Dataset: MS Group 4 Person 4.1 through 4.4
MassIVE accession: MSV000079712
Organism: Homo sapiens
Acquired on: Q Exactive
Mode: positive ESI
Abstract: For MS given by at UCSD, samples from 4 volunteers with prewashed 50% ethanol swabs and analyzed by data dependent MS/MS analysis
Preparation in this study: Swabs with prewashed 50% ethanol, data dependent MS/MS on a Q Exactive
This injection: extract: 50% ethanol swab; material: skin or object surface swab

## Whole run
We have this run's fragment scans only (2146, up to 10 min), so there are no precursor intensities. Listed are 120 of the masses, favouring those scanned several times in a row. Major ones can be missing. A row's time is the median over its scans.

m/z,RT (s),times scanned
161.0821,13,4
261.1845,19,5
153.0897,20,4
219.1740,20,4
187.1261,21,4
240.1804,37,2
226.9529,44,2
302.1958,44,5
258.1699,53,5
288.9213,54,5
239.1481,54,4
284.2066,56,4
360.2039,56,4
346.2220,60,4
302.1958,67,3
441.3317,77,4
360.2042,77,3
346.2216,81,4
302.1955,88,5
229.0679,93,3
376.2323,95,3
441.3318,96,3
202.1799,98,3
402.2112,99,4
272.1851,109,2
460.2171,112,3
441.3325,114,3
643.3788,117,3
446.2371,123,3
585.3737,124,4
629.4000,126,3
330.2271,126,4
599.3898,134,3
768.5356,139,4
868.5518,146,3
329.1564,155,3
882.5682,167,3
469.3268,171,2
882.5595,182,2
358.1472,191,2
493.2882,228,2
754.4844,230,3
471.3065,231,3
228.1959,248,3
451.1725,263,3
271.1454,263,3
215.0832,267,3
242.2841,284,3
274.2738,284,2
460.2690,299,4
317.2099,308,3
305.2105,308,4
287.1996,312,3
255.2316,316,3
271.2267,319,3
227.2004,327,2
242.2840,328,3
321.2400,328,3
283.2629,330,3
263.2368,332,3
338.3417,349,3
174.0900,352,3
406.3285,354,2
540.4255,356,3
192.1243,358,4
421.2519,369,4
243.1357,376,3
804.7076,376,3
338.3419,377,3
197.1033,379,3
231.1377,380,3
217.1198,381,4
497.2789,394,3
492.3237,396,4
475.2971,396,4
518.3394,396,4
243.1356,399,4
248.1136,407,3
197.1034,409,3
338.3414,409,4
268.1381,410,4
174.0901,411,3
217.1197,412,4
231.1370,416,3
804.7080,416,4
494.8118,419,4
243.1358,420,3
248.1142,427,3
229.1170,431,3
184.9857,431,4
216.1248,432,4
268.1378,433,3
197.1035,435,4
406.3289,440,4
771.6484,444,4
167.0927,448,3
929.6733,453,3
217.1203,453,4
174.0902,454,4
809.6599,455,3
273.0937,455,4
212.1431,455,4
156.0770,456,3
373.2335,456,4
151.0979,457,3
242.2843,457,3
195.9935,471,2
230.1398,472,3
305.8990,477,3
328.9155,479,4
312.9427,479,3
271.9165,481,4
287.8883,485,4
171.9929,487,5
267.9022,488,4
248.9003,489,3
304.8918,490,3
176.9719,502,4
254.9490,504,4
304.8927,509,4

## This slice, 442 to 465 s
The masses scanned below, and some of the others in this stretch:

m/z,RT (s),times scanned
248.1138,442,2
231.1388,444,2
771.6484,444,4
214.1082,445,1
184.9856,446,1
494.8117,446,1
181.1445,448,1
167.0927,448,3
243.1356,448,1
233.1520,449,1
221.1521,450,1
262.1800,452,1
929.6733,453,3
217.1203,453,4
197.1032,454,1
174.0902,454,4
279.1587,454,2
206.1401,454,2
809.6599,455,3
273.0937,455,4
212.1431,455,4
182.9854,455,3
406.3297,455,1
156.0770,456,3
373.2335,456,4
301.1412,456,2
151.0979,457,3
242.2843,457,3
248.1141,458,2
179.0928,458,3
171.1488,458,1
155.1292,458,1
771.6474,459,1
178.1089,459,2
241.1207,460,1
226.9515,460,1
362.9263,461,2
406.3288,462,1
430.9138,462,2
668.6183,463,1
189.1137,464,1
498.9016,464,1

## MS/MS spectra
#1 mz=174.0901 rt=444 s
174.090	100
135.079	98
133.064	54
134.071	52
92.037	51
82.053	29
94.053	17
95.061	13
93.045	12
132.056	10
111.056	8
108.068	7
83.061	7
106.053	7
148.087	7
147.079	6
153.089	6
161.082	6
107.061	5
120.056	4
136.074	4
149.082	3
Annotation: Fragments with one fitting formula: 134.071 C7H8N3+, 132.056 C7H6N3+, 107.061 C6H7N2+.

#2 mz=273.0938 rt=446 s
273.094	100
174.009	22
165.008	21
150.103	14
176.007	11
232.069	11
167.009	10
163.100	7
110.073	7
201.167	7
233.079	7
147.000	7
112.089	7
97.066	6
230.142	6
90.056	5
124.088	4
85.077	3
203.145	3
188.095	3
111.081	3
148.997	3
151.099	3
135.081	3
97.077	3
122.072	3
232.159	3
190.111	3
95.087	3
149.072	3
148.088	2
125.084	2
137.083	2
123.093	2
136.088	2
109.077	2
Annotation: Fragments with one fitting formula: 135.081 C9H11O+, 111.081 C7H11O+, 97.066 C6H9O+.

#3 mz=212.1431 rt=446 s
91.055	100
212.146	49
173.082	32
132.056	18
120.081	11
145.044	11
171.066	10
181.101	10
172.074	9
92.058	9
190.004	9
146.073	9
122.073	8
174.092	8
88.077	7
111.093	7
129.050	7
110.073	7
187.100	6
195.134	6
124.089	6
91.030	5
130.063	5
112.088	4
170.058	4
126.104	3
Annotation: Likely dibemethine, CN(Cc1ccccc1)Cc1ccccc1 (C15H17N, [M+H]+). Estimated probability 0.77.
Assigned peaks: m/z 91.055 C7H7+ benzyl/tropylium; m/z 120.081 C8H10N+ (*N(C)Cc1ccccc1); m/z 181.101 C14H13+ loss of CH5N
Structure candidates for C15H17N [M+H]+, most likely first: dibemethine, CN(Cc1ccccc1)Cc1ccccc1, p=0.77; none of these, p=0.23

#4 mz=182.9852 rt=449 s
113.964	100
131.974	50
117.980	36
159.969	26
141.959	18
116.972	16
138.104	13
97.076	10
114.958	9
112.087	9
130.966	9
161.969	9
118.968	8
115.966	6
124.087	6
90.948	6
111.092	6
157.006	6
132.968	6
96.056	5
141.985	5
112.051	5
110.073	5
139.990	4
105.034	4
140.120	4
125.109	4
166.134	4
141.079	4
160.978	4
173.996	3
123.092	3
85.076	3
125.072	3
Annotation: Reads as inorganic or metal-containing ion. Estimated probability 0.80.

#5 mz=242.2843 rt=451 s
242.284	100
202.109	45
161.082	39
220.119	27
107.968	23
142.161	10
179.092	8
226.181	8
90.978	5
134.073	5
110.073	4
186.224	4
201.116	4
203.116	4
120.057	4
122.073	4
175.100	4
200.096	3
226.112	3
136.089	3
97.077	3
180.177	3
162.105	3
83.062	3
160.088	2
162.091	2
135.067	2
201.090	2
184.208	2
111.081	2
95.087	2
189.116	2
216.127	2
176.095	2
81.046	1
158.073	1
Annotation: Ion formula probably C16H36N+. Much of the strong signal is not assigned to this ion.

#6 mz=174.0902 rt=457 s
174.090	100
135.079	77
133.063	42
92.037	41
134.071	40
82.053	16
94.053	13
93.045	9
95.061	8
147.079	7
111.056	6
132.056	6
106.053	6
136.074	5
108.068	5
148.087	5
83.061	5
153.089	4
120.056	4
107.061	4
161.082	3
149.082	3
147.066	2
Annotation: Fragments with one fitting formula: 134.071 C7H8N3+, 132.056 C7H6N3+.

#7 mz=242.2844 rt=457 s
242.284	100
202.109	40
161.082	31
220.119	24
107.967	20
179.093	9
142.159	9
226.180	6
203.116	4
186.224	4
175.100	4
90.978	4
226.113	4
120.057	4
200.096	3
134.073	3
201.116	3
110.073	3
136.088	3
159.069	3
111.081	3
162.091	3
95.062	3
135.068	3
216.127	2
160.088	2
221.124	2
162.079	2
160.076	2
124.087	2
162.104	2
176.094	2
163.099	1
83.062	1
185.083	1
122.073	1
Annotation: Ion formula probably C16H36N+. Much of the strong signal is not assigned to this ion.

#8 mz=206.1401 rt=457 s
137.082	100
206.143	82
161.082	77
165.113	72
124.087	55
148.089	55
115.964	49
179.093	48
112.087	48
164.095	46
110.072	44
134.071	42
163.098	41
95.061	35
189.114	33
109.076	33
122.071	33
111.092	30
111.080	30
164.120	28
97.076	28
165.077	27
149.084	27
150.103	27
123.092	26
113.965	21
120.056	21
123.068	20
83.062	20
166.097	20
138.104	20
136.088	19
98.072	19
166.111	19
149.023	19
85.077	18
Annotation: Mass differences fit NH3 to 189.114, C2H7N to 161.082. Tentative formulas, best first: C10H16N5+ 0.87. If C10H16N5+: assigned product ions: 189.114 C10H13N4+, 165.113 C8H13N4+, 163.098 C8H11N4+, 161.082 C8H9N4+, 150.103 C8H12N3+, 137.082 C6H9N4+, 134.071 C7H8N3+, 124.087 C6H10N3+, 123.092 C7H11N2+, 122.071 C6H8N3+, 120.056 C6H6N3+, 112.087 C5H10N3+, 111.092 C6H11N2+, 110.072 C5H8N3+, 109.076 C6H9N2+, 98.072 C4H8N3+, 97.076 C5H9N2+, 95.061 C5H7N2+, 85.077 C4H9N2+.

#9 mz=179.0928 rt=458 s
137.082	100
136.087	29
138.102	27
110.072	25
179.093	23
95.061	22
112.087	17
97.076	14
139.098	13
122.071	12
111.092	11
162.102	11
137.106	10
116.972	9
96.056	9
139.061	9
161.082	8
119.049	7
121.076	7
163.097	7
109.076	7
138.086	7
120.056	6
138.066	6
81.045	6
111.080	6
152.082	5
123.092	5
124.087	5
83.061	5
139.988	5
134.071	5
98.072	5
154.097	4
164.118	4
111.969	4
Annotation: Ion formula probably C8H11N4O+. Estimated probability 0.88.
Assigned peaks: m/z 81.045 C4H5N2+ loss of C4H6N2O; m/z 83.061 C4H7N2+ loss of C4H4N2O; m/z 95.061 C5H7N2+ loss of C3H4N2O; m/z 96.056 C4H6N3+ loss of C4H5NO; m/z 97.076 C5H9N2+ loss of C3H2N2O; m/z 98.072 C4H8N3+ loss of C4H3NO; m/z 109.076 C6H9N2+ loss of C2H2N2O; m/z 110.072 C5H8N3+ loss of C3H3NO; m/z 111.092 C6H11N2+ loss of C2N2O; m/z 112.087 C5H10N3+ loss of C3HNO; m/z 120.056 C6H6N3+ loss of C2H5NO; m/z 121.076 C7H9N2+ loss of CH2N2O; m/z 122.071 C6H8N3+ loss of C2H3NO; m/z 123.092 C7H11N2+ loss of CN2O; m/z 124.087 C6H10N3+ loss of C2HNO; m/z 134.071 C7H8N3+ loss of CH3NO; m/z 136.087 C7H10N3+ loss of HNCO; m/z 137.082 C6H9N4+ loss of C2H2O; m/z 138.066 C6H8N3O+ loss of C2H3N; m/z 139.061 C5H7N4O+ loss of C3H4; m/z 152.082 C7H10N3O+ loss of HCN; m/z 161.082 C8H9N4+ loss of H2O; m/z 179.093 precursor

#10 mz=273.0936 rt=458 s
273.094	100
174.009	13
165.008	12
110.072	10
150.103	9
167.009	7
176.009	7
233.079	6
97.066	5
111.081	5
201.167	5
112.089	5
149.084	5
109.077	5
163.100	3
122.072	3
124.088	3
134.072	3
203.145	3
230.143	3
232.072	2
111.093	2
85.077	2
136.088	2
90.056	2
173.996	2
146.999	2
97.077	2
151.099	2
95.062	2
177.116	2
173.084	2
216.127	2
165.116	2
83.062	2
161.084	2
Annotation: Fragments with one fitting formula: 111.081 C7H11O+.

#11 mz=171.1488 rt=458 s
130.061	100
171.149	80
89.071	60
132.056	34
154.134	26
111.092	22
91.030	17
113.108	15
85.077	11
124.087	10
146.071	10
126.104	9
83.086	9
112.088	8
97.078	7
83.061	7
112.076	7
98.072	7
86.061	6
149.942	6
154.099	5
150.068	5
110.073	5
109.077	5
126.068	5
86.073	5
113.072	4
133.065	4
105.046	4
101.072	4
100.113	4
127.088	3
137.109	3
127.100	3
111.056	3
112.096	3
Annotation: Ion formula probably C9H19N2O+. The call may need more than this one scan.

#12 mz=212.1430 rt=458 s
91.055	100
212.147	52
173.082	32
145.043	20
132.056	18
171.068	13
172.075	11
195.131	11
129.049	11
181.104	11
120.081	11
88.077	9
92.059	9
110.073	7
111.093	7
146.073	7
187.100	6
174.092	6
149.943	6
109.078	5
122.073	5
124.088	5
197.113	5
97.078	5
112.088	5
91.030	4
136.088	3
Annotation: Fragments with one fitting formula: 120.081 C8H10N+, 91.055 C7H7+. Possible markers: 91.055 (benzyl or tropylium).

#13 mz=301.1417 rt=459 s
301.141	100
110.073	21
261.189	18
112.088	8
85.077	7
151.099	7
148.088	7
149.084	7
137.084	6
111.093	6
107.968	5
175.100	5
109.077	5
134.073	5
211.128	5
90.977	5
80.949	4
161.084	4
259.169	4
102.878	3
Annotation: Ion formula probably C16H22NaO4+. Another ion of the same compound would help confirm this.

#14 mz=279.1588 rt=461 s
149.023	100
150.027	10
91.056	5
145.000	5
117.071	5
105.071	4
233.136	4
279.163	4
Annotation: C16H23O4+; most likely C16H22O4 as [M+H]+. No structure assigned. Estimated probability 0.84. Likely class: Benzene and substituted derivatives. This scan alone may not settle the call.
Assigned peaks: m/z 149.023 C8H5O3+ loss of C8H18O; m/z 279.163 precursor

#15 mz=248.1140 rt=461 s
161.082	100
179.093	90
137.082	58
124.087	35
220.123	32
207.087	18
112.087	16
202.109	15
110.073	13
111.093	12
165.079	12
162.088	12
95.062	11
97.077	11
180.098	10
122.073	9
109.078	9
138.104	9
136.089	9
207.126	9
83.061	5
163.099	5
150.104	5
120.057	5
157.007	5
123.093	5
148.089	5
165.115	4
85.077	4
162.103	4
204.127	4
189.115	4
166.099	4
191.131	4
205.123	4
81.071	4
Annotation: Mass differences fit CH2O2 to 202.109. Tentative formulas, best first: C11H14N5O2+ 0.85. Top candidate: [M+H]+ of C11H13N5O2. If C11H14N5O2+: assigned ions: 207.087 C9H11N4O2+, 202.109 C10H12N5+, 179.093 C8H11N4O+, 165.115 C8H13N4+, 163.099 C8H11N4+, 162.103 C9H12N3+, 161.082 C8H9N4+, 137.082 C6H9N4+, 124.087 C6H10N3+, 123.093 C7H11N2+, 112.087 C5H10N3+, 83.061 C4H7N2+.

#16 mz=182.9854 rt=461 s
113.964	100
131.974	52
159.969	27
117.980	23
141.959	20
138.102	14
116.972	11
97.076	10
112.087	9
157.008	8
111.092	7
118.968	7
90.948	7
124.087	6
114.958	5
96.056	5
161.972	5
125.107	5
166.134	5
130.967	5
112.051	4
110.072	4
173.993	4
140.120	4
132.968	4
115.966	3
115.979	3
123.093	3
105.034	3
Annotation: Reads as inorganic or metal-containing ion. Estimated probability 0.80.

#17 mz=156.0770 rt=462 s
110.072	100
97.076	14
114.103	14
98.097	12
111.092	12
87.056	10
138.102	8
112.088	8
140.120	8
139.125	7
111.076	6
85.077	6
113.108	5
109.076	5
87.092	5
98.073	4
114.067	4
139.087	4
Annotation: [M+H]+ of C6H9N3O2; best candidate, uncertain: histidine, NC(Cc1c[nH]cn1)C(=O)O. Estimated probability 0.54.
Assigned peaks: m/z 85.077 C4H9N2+ loss of C2HNO2; m/z 87.056 C3H7N2O+ loss of C3H3NO; m/z 97.076 C5H9N2+ loss of CHNO2; m/z 110.072 C5H8N3+ loss of CH2O2; m/z 114.067 C4H8N3O+ loss of C2H2O
Structure candidates for C6H9N3O2 [M+H]+, most likely first: histidine, NC(Cc1c[nH]cn1)C(=O)O, p=0.54; none of these, p=0.46

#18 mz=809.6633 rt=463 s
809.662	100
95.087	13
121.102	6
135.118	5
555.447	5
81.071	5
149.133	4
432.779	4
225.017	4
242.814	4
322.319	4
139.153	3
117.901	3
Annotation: Ion formula probably C50H90NaO6+. This scan alone may not settle the call.

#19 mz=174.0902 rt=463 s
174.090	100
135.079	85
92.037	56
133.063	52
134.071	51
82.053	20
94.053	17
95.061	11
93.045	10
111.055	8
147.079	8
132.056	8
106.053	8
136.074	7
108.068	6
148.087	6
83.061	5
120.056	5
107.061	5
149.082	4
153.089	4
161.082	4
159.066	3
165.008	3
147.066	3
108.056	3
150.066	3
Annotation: Fragments with one fitting formula: 134.071 C7H8N3+, 132.056 C7H6N3+, 120.056 C6H6N3+, 107.061 C6H7N2+.

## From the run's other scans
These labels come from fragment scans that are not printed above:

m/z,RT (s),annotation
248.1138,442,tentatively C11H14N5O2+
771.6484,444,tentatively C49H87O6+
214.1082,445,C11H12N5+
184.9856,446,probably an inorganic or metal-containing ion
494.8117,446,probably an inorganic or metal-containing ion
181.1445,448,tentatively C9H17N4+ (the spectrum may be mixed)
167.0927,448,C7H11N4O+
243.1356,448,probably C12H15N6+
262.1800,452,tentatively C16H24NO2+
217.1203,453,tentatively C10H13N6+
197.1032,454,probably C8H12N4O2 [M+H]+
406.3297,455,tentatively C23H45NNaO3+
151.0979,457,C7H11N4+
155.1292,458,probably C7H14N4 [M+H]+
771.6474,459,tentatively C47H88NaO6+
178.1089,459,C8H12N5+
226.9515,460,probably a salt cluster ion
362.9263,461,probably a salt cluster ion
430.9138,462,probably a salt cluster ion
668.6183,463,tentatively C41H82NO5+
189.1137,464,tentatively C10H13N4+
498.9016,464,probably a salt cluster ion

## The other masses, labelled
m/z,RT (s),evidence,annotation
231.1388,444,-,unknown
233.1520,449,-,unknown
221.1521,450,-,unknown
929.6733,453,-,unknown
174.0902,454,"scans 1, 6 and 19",unknown
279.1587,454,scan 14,probably C16H22O4 [M+H]+
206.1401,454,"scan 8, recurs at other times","unknown (perhaps background, or a peak's tail)"
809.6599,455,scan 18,tentatively C50H90NaO6+
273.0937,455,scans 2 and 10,unknown
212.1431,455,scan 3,"likely dibemethine, C15H17N [M+H]+"
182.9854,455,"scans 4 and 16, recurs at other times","probably an inorganic or metal-containing ion (perhaps background, or a peak's tail)"
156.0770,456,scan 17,"tentatively histidine, C6H9N3O2 [M+H]+"
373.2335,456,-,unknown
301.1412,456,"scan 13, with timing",probably [M+Na]+ of the molecule that gives 279.1587 (C16H22O4)
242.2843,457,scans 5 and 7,tentatively C16H36N+ (the spectrum may be mixed)
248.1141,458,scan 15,unknown
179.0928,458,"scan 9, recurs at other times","tentatively C8H11N4O+ (perhaps background, or a peak's tail)"
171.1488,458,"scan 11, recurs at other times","tentatively C9H19N2O+ (perhaps background, or a peak's tail)"
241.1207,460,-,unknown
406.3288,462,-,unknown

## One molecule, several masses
- At 454 s, 2 masses probably come from one molecule, C16H22O4: 279.1587 [M+H]+ and 301.1412 [M+Na]+.